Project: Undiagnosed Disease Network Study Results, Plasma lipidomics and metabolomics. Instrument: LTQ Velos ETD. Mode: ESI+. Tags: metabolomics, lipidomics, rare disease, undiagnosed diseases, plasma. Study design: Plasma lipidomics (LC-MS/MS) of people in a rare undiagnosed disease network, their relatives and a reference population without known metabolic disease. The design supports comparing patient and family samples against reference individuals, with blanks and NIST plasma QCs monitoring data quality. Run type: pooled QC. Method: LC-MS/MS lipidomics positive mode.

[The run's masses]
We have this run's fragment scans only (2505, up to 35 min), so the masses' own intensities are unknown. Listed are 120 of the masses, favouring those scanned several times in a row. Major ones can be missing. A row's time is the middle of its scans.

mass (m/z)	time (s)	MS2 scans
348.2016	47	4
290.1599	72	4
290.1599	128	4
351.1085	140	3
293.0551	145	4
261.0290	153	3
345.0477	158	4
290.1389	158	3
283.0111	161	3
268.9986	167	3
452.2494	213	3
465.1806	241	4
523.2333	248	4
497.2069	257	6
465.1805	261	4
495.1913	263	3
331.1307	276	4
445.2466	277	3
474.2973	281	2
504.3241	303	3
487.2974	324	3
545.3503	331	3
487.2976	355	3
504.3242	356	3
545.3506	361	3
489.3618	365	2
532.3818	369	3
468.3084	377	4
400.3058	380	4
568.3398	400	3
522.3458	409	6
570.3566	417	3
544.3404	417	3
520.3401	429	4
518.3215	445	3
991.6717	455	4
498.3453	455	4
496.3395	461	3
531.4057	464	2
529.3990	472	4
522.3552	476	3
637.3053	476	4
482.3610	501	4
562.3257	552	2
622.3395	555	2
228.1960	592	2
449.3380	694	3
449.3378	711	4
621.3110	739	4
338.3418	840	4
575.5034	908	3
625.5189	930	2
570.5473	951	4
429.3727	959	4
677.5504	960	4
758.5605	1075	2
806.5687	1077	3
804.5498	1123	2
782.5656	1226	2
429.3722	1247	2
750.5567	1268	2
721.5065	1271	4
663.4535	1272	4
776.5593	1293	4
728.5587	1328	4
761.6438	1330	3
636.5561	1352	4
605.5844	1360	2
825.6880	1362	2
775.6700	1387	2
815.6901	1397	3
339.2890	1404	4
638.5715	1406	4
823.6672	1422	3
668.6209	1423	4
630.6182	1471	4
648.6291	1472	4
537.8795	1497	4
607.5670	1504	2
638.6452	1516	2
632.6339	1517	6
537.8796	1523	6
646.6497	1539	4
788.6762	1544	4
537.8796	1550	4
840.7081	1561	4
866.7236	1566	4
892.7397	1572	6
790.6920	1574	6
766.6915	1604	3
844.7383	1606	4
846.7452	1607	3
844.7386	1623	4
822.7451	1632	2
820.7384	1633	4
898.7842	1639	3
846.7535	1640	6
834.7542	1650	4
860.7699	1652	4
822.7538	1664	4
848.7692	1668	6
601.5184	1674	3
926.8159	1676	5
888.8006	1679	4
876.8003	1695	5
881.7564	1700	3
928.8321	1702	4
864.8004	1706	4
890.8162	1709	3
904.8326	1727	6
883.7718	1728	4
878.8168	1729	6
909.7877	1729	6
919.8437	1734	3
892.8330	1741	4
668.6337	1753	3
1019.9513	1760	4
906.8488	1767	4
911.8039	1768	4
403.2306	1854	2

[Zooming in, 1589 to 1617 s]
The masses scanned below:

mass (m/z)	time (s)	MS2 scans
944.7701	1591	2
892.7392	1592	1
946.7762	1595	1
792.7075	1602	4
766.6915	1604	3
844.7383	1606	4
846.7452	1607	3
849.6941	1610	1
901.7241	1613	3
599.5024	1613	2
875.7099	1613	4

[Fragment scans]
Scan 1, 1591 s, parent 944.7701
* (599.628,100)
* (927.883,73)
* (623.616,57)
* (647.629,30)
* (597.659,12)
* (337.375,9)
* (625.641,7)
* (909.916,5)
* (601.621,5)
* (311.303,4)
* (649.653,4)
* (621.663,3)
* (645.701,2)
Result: The ion is C61H102NO6+. A better scan would help confirm this. Some main peaks are unassigned, so the spectrum may be mixed.

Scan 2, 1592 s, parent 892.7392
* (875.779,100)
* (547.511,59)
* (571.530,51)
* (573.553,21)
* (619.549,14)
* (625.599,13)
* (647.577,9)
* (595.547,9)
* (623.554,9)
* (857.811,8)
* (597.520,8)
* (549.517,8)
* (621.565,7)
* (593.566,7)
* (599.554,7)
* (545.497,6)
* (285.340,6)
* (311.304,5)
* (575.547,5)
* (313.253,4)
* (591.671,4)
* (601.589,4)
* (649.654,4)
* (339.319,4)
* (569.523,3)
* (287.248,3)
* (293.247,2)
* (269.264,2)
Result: Best ion formula, uncertain: C57H98NO6+.

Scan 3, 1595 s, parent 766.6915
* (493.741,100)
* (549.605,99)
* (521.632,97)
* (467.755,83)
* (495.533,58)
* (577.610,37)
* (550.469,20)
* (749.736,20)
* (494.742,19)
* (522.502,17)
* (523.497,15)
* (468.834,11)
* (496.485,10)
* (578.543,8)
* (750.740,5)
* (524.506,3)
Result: Best ion formula, uncertain: C47H92NO6+. A better scan would help confirm this.

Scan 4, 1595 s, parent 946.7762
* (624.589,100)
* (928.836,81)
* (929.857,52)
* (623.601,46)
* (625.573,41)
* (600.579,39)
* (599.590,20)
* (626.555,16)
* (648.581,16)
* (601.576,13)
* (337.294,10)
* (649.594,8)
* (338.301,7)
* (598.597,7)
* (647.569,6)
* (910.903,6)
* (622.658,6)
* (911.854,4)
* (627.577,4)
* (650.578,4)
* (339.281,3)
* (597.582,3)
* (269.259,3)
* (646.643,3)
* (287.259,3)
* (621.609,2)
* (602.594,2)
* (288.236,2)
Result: Best ion formula, uncertain: C61H102NO6+. The selected precursor is its M+2 isotope peak.

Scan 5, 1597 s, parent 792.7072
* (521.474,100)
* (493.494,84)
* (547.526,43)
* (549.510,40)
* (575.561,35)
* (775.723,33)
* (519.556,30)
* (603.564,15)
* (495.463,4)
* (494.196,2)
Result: The ion is C49H94NO6+. A better scan would help confirm this.

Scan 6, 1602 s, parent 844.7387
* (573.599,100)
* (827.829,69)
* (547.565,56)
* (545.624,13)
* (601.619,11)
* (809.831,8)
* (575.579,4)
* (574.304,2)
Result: Best ion formula, uncertain: C53H98NO6+.

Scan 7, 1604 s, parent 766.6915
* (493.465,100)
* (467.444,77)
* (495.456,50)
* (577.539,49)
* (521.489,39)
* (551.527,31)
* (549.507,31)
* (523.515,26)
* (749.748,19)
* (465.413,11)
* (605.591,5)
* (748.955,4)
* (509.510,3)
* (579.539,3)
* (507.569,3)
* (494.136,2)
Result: The ion is C47H92NO6+. A better scan would help confirm this.

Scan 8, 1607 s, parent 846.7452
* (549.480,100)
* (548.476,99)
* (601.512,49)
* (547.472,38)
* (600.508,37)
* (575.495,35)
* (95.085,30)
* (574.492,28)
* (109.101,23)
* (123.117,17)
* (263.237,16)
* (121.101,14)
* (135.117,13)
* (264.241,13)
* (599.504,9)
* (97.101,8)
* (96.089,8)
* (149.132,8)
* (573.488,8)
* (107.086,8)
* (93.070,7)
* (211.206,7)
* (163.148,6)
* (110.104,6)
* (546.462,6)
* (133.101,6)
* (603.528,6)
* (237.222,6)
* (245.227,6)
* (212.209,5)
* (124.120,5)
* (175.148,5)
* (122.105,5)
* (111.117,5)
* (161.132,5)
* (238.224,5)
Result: The ion is C53H98NO6+. The selected precursor is its M+2 isotope peak.

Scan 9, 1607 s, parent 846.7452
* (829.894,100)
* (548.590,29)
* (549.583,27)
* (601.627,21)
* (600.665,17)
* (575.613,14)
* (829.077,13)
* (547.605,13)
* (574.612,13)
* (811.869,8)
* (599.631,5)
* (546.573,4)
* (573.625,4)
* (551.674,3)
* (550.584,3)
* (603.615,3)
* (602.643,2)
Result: Best ion formula, uncertain: C53H98NO6+. The selected precursor is its M+2 isotope peak.

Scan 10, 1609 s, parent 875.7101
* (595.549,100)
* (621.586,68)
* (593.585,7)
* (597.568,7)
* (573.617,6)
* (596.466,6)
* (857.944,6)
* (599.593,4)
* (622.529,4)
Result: The ion is C55H96NaO6+. A better scan would help confirm this.

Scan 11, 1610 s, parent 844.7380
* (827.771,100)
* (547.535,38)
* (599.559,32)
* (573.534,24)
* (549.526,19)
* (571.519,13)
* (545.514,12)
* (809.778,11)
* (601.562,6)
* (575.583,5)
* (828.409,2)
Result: The ion is C53H98NO6+. A better scan would help confirm this.

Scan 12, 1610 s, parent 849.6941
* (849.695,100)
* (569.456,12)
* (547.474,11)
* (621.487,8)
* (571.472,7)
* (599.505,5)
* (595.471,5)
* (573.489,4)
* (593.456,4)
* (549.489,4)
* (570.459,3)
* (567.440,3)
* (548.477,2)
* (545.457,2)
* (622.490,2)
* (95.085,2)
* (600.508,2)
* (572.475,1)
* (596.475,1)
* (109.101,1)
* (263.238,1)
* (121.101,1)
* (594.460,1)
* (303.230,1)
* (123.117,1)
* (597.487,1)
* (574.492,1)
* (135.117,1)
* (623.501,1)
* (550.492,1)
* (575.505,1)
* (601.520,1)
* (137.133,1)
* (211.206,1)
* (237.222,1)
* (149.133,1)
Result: Best ion formula, uncertain: C53H94NaO6+.
Peaks: 95.085 C7H11+; 109.101 C8H13+; 121.101 C9H13+; 123.117 C9H15+; 135.117 C10H15+; 137.133 C10H17+; 149.133 C11H17+; 211.206 C14H27O+; 237.222 C16H29O+; 263.238 C18H31O+; 303.230 C18H32NaO2+; 545.457 C35H61O4+; 547.474 C35H63O4+; 549.489 C35H65O4+; 573.489 C37H65O4+; 575.505 C37H67O4+; 593.456 C37H62NaO4+; 599.505 C39H67O4+; 621.487 C39H66NaO4+; 623.501 C39H68NaO4+; 849.695 C53H94NaO6+ (precursor)

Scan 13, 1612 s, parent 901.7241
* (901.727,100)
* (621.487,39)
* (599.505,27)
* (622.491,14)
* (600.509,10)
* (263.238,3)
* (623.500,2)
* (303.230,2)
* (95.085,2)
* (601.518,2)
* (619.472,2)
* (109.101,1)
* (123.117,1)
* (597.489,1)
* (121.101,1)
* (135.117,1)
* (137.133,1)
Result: Best ion formula, uncertain: C57H98NaO6+.
Peaks: 95.085 C7H11+; 263.238 C18H31O+; 303.230 C18H32NaO2+; 599.505 C39H67O4+; 623.500 C39H68NaO4+; 901.727 C57H98NaO6+ (precursor)

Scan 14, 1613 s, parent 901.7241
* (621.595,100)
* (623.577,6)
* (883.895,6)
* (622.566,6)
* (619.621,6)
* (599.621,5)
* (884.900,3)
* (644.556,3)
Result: Best ion formula, uncertain: C57H98NaO6+.
Peaks: 619.621 C45H79+; 621.595 C42H78NaO+

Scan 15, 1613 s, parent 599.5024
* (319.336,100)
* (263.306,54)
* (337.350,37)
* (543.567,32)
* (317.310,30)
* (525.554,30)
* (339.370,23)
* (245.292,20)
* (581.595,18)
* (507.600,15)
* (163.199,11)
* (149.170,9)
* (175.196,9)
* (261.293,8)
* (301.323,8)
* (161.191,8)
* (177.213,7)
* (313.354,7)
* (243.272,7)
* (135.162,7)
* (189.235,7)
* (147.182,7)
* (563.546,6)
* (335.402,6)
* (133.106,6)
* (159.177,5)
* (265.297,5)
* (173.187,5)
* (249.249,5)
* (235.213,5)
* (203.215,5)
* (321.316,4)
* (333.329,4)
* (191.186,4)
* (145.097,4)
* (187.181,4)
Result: Best ion formula, uncertain: C39H67O4+. A better scan would help confirm this.

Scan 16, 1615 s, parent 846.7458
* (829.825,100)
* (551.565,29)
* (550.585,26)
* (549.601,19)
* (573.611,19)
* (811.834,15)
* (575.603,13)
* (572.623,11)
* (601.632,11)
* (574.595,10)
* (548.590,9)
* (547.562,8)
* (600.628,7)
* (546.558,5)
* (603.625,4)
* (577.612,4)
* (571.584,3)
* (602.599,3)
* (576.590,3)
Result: The ion is C53H98NO6+. The selected precursor is its M+2 isotope peak.

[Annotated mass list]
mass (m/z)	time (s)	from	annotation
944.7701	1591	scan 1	probably C61H102NO6+ (the spectrum may be mixed)
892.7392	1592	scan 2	tentatively C57H98NO6+
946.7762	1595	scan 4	perhaps an isotope peak of C61H102NO6+
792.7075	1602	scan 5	probably C49H94NO6+
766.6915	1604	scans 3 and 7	tentatively C47H92NO6+
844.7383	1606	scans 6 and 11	tentatively C53H98NO6+
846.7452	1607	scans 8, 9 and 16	perhaps an isotope peak of C53H98NO6+
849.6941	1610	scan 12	tentatively C53H94NaO6+
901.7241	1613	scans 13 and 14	tentatively C57H98NaO6+
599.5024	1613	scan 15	tentatively C39H67O4+
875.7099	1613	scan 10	probably C55H96NaO6+